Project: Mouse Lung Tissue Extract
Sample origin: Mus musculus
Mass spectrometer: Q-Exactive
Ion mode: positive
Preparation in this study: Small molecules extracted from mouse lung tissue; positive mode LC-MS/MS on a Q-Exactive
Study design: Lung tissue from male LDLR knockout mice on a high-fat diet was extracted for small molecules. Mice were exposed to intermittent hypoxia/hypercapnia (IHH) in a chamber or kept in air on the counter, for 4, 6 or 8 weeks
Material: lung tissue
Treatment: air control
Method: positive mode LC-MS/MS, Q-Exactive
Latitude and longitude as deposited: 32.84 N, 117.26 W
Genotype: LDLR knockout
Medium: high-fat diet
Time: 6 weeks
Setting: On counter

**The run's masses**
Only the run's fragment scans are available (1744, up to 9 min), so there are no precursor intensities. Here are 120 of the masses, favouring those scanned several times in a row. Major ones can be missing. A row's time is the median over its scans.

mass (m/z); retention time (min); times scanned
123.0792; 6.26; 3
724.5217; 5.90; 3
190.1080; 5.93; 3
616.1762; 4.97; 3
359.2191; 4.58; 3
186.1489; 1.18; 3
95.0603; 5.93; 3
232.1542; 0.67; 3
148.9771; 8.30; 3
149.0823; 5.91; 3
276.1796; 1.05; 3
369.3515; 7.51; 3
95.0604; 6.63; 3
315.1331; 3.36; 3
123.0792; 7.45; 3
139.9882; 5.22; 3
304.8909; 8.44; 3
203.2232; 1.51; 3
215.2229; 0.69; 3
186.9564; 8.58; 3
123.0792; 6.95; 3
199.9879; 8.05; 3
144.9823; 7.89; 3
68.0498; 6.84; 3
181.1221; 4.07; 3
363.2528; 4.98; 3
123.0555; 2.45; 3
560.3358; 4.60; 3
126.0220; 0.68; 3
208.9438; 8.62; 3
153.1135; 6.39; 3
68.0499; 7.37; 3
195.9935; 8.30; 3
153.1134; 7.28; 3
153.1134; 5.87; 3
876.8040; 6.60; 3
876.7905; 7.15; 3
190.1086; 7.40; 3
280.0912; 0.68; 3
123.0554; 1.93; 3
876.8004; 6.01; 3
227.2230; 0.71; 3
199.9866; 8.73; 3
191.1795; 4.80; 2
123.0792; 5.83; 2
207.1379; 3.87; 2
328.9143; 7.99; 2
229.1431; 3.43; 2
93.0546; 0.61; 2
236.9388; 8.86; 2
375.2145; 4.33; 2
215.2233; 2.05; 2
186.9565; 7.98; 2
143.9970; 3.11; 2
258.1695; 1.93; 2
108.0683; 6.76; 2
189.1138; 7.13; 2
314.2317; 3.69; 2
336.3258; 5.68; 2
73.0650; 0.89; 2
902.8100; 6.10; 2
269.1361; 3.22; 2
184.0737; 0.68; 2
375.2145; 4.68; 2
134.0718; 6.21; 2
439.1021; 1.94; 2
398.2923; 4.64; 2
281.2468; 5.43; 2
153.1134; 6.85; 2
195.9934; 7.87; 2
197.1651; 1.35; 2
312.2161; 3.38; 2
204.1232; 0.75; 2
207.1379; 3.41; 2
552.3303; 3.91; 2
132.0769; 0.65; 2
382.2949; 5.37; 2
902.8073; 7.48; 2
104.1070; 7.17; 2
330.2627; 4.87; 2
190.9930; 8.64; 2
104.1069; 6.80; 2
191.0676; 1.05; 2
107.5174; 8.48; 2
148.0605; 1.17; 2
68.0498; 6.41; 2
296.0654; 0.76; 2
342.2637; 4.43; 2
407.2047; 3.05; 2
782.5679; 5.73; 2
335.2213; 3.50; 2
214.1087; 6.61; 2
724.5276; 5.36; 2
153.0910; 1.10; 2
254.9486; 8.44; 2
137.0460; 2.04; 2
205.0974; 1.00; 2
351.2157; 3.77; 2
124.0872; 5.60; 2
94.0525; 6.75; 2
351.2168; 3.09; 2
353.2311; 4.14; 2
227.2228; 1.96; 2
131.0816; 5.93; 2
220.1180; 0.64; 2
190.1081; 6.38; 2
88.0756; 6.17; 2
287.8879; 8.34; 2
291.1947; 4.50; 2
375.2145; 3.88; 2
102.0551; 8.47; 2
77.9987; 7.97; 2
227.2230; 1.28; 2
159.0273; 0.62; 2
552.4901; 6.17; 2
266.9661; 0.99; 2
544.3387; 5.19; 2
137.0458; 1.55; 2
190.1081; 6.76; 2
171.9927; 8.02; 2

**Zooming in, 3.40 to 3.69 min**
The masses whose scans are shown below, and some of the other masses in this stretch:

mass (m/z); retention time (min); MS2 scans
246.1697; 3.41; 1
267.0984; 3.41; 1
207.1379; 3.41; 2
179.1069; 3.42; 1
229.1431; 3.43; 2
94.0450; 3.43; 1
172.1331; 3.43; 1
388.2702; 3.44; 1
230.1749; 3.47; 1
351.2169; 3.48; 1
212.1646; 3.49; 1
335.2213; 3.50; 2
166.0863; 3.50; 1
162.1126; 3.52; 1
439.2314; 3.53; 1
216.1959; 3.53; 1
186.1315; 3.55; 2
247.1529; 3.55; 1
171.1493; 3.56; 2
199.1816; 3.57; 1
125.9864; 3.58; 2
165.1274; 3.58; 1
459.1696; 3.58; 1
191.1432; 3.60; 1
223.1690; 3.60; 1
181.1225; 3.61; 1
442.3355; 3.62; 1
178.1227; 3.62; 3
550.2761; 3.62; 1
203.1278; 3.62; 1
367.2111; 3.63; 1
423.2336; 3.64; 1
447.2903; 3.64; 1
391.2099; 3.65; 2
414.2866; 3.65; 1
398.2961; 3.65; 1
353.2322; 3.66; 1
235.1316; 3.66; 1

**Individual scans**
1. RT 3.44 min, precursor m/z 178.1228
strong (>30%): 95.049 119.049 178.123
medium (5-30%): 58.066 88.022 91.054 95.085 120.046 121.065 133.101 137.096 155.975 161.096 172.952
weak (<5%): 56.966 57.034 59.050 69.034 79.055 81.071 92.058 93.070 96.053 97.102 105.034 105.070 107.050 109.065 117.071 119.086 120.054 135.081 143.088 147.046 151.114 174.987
Likely formula C11H15NO ([M+H]+, ion C11H16NO+).
Assigned peaks: m/z 57.034 C3H5O+ (C8H11N lost) | m/z 58.066 C3H8N+ (C8H8O lost) | m/z 81.071 C6H9+ (C5H7NO lost) | m/z 91.054 C7H7+ (C4H9NO lost) | m/z 95.049 C6H7O+ (C5H9N lost) | m/z 95.085 C7H11+ (C4H5NO lost) | m/z 105.070 C8H9+ (C3H7NO lost) | m/z 119.049 C8H7O+ (C3H9N lost) | m/z 120.046 C7H6NO+ (C4H10 lost) | m/z 121.065 C8H9O+ (C3H7N lost) | m/z 133.101 C10H13+ (CH3NO lost) | m/z 137.096 C9H13O+ (C2H3N lost) | m/z 161.096 C11H13O+ (NH3 lost) | m/z 178.123 C11H16NO+ (precursor)

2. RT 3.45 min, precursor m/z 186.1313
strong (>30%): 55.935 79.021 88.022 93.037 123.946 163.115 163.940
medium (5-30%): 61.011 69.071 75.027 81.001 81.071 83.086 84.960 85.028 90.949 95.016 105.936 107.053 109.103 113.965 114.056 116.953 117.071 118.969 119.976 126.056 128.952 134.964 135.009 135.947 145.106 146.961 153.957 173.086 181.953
Tentative composition C10H20NS+. Much of the strong signal is not assigned to this ion.

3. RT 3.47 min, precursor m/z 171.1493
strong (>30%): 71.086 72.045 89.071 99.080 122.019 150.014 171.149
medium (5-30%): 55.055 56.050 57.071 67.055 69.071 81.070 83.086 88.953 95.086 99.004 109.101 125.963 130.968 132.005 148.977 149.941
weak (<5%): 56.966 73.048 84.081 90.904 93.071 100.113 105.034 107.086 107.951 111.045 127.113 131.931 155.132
[M+H]+ of C9H18N2O; best candidate, uncertain: 3-Cyclohexyl-1,1-dimethylurea, CN(C)C(=O)NC1CCCCC1.
Ranked candidates for C9H18N2O [M+H]+: 3-Cyclohexyl-1,1-dimethylurea, CN(C)C(=O)NC1CCCCC1: 0.59 | not listed: 0.41
Assigned peaks: m/z 55.055 C4H7+ (C5H12N2O lost) | m/z 56.050 C3H6N+ (C6H13NO lost) | m/z 57.071 C4H9+ (C5H10N2O lost) | m/z 67.055 C5H7+ (C4H12N2O lost) | m/z 69.071 C5H9+ (C4H10N2O lost) | m/z 71.086 C5H11+ (C4H8N2O lost) | m/z 72.045 C3H6NO+ (C6H13N lost) | m/z 81.070 C6H9+ (C3H10N2O lost) | m/z 83.086 C6H11+ (C3H8N2O lost) | m/z 89.071 C3H9N2O+ (C6H10 lost) | m/z 95.086 C7H11+ (C2H8N2O lost) | m/z 99.080 C6H11O+ (C3H8N2 lost) | m/z 109.101 C8H13+ (CH6N2O lost) | m/z 171.149 C9H19N2O+ (precursor)

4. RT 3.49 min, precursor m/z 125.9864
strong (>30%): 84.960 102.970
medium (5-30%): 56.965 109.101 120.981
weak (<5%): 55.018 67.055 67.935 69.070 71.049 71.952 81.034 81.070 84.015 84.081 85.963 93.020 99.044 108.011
Reads as calcium adduct ion (CaC3H4NO2+).

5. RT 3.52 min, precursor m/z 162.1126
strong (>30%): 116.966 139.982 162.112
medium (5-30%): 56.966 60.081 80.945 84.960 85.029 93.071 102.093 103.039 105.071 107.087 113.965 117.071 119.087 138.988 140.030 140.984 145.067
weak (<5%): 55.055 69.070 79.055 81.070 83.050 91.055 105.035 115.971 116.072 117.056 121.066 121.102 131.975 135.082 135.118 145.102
Ion formula C7H16NO3+; adduct and structure open. Much of the strong signal is not assigned to this ion.

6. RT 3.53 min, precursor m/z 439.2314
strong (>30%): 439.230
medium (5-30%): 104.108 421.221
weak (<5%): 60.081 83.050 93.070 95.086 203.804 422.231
Tentative formulas, best first: C24H31N4O4+, score 0.10. Losses from the precursor: H2O to 421.221. Low-mass fragments fit 104.108 C5H14NO+, 95.086 C7H11+, 93.070 C7H9+, 83.050 C5H7O+, 60.081 C3H10N+.

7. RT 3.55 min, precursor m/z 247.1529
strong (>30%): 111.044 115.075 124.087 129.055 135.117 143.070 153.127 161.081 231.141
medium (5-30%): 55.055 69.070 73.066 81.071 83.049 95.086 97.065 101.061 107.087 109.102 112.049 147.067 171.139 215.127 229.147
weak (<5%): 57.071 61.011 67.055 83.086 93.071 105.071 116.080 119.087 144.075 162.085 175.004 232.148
Likely formula C12H22O5 ([M+H]+, ion C12H23O5+).
Assigned peaks: m/z 55.055 C4H7+ (C8H16O5 lost) | m/z 69.070 C5H9+ (C7H14O5 lost) | m/z 73.066 C4H9O+ (C8H14O4 lost) | m/z 81.071 C6H9+ (C6H14O5 lost) | m/z 83.049 C5H7O+ (C7H16O4 lost) | m/z 95.086 C7H11+ (C5H12O5 lost) | m/z 97.065 C6H9O+ (C6H14O4 lost) | m/z 101.061 C5H9O2+ (C7H14O3 lost) | m/z 107.087 C8H11+ | m/z 109.102 C8H13+ (C4H10O5 lost) | m/z 111.044 C6H7O2+ | m/z 115.075 C6H11O2+ (C6H12O3 lost) | m/z 129.055 C6H9O3+ (C6H14O2 lost) | m/z 135.117 C10H15+ | m/z 143.070 C7H11O3+ (C5H12O2 lost) | m/z 153.127 C10H17O+ (C2H6O4 lost) | m/z 161.081 C7H13O4+ (C5H10O lost) | m/z 171.139 C10H19O2+ (C2H4O3 lost) | m/z 215.127 C11H19O4+ (CH4O lost)

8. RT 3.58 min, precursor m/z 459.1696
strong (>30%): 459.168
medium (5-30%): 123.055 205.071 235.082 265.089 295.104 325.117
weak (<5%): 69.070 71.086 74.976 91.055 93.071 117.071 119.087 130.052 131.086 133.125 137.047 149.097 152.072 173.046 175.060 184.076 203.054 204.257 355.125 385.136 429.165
Tentative formulas, best first: C22H27N4O5S+, score 0.24. Low-mass fragments fit 93.071 C7H9+, 71.086 C5H11+.

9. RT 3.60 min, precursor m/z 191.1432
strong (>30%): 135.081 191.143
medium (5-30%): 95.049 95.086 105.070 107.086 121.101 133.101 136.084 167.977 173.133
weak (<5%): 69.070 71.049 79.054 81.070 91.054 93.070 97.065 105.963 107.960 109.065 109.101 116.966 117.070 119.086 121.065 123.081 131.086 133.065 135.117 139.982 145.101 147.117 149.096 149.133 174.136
Ion formula C13H19O+; adduct and structure open.
Ranked candidates: 4-(2,6,6-trimethylcyclohex-2-en-1-ylidene)but-3-en-2-one, CC(=O)C=C=C1C(C)=CCCC1(C)C as [M+H]+: 0.13 | hydroxy-beta-ionone, CC(=O)C=CC1=C(C)CC(O)CC1(C)C as [M+H-H2O]+: 0.06 | not listed: 0.81
Assigned peaks: m/z 95.049 C6H7O+ (C7H12 lost) | m/z 95.086 C7H11+ (C6H8O lost) | m/z 105.070 C8H9+ (C5H10O lost) | m/z 107.086 C8H11+ (C5H8O lost) | m/z 109.065 C7H9O+ (C6H10 lost) | m/z 121.101 C9H13+ (C4H6O lost) | m/z 131.086 C10H11+ (C3H8O lost) | m/z 133.101 C10H13+ (C3H6O lost) | m/z 135.081 C9H11O+ (C4H8 lost) | m/z 147.117 C11H15+ (C2H4O lost) | m/z 149.133 C11H17+ (C2H2O lost) | m/z 173.133 C13H17+ (H2O lost) | m/z 191.143 C13H19O+ (precursor)

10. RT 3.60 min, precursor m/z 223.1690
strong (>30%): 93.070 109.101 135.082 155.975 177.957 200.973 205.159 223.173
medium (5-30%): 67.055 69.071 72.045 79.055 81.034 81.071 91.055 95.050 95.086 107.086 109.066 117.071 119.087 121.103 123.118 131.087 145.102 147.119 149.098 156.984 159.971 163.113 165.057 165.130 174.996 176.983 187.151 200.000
Ion formula C14H23O2+; adduct and structure open. Much of the strong signal is not assigned to this ion.

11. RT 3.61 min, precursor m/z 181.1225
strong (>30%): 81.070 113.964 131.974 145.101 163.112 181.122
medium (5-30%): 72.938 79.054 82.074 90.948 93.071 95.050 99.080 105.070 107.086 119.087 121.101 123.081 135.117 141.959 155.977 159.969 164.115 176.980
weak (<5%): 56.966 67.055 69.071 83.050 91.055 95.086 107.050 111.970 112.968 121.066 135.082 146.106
Ion formula C11H17O2+; adduct and structure open.
Assigned peaks: m/z 67.055 C5H7+ (C6H10O2 lost) | m/z 79.054 C6H7+ (C5H10O2 lost) | m/z 81.070 C6H9+ (C5H8O2 lost) | m/z 83.050 C5H7O+ (C6H10O lost) | m/z 93.071 C7H9+ (C4H8O2 lost) | m/z 95.050 C6H7O+ (C5H10O lost) | m/z 99.080 C6H11O+ (C5H6O lost) | m/z 105.070 C8H9+ (C3H8O2 lost) | m/z 107.086 C8H11+ (C3H6O2 lost) | m/z 121.101 C9H13+ (C2H4O2 lost) | m/z 123.081 C8H11O+ (C3H6O lost) | m/z 135.117 C10H15+ (CH2O2 lost) | m/z 145.101 C11H13+ (2 H2O lost) | m/z 163.112 C11H15O+ (H2O lost) | m/z 181.122 C11H17O2+ (precursor)

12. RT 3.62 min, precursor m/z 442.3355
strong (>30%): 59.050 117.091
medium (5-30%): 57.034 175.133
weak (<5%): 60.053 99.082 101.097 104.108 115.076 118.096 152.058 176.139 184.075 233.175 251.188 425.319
[M+NH4]+ of C21H44O8, probably PPG (7), CC(O)COC(C)COC(C)COC(C)COC(C)COC(C)COC(C)CO.
Ranked candidates for C21H44O8 [M+NH4]+: PPG (7), CC(O)COC(C)COC(C)COC(C)COC(C)COC(C)COC(C)CO: 0.86 | CC(O)COCC(C)OCC(C)OCC(C)OCC(C)OCC(C)OCC(C)O: 0.03 | not listed: 0.11
Assigned peaks: m/z 57.034 C3H5O+ | m/z 59.050 C3H7O+ | m/z 117.091 C6H13O2+ | m/z 175.133 C9H19O3+ | m/z 233.175 C12H25O4+

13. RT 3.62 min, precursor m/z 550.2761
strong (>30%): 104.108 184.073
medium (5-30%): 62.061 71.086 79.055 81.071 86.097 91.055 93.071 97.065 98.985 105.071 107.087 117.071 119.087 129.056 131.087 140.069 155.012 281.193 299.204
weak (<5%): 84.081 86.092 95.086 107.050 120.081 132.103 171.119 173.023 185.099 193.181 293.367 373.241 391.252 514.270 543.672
Low-mass fragments fit 117.071 C9H9+, 107.087 C8H11+, 105.071 C8H9+, 104.108 C5H14NO+, 93.071 C7H9+, 91.055 C7H7+, 86.097 C5H12N+, 81.071 C6H9+, 79.055 C6H7+, 71.086 C5H11+, 62.061 C2H8NO+.

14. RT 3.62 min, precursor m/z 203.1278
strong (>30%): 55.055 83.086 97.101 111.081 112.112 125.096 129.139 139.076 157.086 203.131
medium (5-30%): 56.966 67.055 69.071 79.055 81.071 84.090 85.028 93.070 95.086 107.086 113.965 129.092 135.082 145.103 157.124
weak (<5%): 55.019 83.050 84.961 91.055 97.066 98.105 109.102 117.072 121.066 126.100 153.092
[M+H]+ of C10H18O4; a weak lead is Sebacic acid, O=C(O)CCCCCCCCC(=O)O or something close to it.
Assigned peaks: m/z 55.019 C3H3O+ (C7H16O3 lost) | m/z 55.055 C4H7+ (C6H12O4 lost) | m/z 67.055 C5H7+ (C5H12O4 lost) | m/z 69.071 C5H9+ (C5H10O4 lost) | m/z 79.055 C6H7+ | m/z 81.071 C6H9+ (C4H10O4 lost) | m/z 83.050 C5H7O+ (C5H12O3 lost) | m/z 83.086 C6H11+ (C4H8O4 lost) | m/z 85.028 C4H5O2+ (C6H14O2 lost) | m/z 91.055 C7H7+ | m/z 93.070 C7H9+ | m/z 95.086 C7H11+ (C3H8O4 lost) | m/z 97.066 C6H9O+ (C4H10O3 lost) | m/z 97.101 C7H13+ (C3H6O4 lost) | m/z 107.086 C8H11+ | m/z 109.102 C8H13+ (C2H6O4 lost) | m/z 111.081 C7H11O+ (C3H8O3 lost) | m/z 121.066 C8H9O+ | m/z 125.096 C8H13O+ (C2H6O3 lost) | m/z 139.076 C8H11O2+ | m/z 153.092 C9H13O2+ | m/z 157.086 C8H13O3+ (C2H6O lost)

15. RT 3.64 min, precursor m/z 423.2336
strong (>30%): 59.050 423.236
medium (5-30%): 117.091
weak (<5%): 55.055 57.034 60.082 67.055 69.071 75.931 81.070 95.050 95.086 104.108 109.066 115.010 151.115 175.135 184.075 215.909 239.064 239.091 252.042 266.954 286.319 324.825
Tentative formulas, best first: C18H35N2O9+, score 0.13. Low-mass fragments fit 104.108 C5H14NO+, 59.050 C3H7O+, 57.034 C3H5O+.

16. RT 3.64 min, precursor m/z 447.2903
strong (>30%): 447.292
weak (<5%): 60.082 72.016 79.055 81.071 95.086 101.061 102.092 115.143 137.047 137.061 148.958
Comes out with scan 12, and the two masses fit one molecule, C21H44O8, as [M+NH4]+ there and [M+Na]+ here. The ion is then C21H44NaO8+.

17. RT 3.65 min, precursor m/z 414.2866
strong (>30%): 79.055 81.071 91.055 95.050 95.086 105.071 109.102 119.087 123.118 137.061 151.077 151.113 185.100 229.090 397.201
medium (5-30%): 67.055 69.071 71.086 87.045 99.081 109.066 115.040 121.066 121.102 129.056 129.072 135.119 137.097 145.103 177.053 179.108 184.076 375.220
Tentative composition C22H40NO6+.
Assigned peaks: m/z 67.055 C5H7+ | m/z 69.071 C5H9+ | m/z 71.086 C5H11+ | m/z 79.055 C6H7+ | m/z 81.071 C6H9+ | m/z 87.045 C4H7O2+ | m/z 91.055 C7H7+ | m/z 95.050 C6H7O+ | m/z 95.086 C7H11+ | m/z 99.081 C6H11O+ | m/z 105.071 C8H9+ | m/z 109.066 C7H9O+ | m/z 109.102 C8H13+ | m/z 115.040 C5H7O3+ | m/z 119.087 C9H11+ | m/z 121.066 C8H9O+ | m/z 121.102 C9H13+ | m/z 123.118 C9H15+ | m/z 129.056 C6H9O3+ | m/z 137.097 C9H13O+ | m/z 151.077 C9H11O2+ | m/z 177.053 C10H9O3+ | m/z 179.108 C11H15O2+ | m/z 184.076 C12H10NO+

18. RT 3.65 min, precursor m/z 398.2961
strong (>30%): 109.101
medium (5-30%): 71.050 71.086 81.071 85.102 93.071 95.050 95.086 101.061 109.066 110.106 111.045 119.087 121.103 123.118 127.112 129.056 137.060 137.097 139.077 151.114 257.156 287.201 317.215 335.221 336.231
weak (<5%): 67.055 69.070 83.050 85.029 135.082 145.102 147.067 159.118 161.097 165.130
Low-mass fragments fit 137.097 C9H13O+, 111.045 C6H7O2+, 109.101 C8H13+, 109.066 C7H9O+, 101.061 C5H9O2+, 95.086 C7H11+, 95.050 C6H7O+, 93.071 C7H9+, 85.102 C6H13+, 81.071 C6H9+, 71.086 C5H11+, 71.050 C4H7O+.

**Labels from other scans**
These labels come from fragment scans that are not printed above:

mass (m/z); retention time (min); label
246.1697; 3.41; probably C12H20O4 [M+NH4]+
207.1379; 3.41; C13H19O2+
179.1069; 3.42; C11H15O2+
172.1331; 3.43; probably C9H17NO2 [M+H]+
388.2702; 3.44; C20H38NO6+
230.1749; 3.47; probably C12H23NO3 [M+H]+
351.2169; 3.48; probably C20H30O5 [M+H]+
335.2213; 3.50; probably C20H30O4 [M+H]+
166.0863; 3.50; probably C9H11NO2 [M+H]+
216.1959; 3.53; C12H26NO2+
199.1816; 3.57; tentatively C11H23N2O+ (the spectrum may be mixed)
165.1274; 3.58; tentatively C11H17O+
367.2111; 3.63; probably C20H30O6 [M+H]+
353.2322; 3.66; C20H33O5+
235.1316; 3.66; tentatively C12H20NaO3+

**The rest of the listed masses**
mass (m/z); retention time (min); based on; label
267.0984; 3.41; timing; probably [M+K]+ of the molecule that gives 246.1697 (C12H20O4)
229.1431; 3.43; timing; probably [M+H]+ of the molecule that gives 246.1697 (C12H20O4)
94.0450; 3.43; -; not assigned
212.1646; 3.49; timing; probably [M+H-H2O]+ of the molecule that gives 230.1749 (C12H23NO3)
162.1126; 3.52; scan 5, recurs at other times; probably C7H16NO3+ (the spectrum may be mixed) (perhaps background, or a peak's tail)
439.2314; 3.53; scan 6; not assigned
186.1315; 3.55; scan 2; tentatively C10H20NS+ (the spectrum may be mixed)
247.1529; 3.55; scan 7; probably C12H22O5 [M+H]+
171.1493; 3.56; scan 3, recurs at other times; tentatively 3-Cyclohexyl-1,1-dimethylurea, C9H18N2O [M+H]+ (perhaps background, or a peak's tail)
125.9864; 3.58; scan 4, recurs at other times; probably a calcium adduct ion (perhaps background, or a peak's tail)
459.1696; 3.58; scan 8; not assigned
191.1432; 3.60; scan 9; C13H19O+
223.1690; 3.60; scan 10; probably C14H23O2+ (the spectrum may be mixed)
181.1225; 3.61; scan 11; C11H17O2+
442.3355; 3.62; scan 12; likely PPG (7), C21H44O8 [M+NH4]+, usually a lab contaminant
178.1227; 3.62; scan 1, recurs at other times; probably C11H15NO [M+H]+ (perhaps background, or a peak's tail)
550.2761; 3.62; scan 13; not assigned
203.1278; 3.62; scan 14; tentatively Sebacic acid or an isomer, C10H18O4 [M+H]+
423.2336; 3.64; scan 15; not assigned
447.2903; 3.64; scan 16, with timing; probably [M+Na]+ of the molecule that gives 442.3355 (likely PPG (7)), usually a lab contaminant
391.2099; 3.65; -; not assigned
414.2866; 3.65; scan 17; tentatively C22H40NO6+
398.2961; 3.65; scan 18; not assigned

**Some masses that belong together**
- At 3.41 min, 3 masses probably come from one molecule, C12H20O4: 246.1697 [M+NH4]+, 229.1431 [M+H]+ and 267.0984 [M+K]+.
- At 3.47 min, 2 masses probably come from one molecule, C12H23NO3: 230.1749 [M+H]+ and 212.1646 [M+H-H2O]+.
- At 3.62 min, 2 masses probably come from one molecule, likely PPG (7) (C21H44O8), usually a lab contaminant: 442.3355 [M+NH4]+ and 447.2903 [M+Na]+.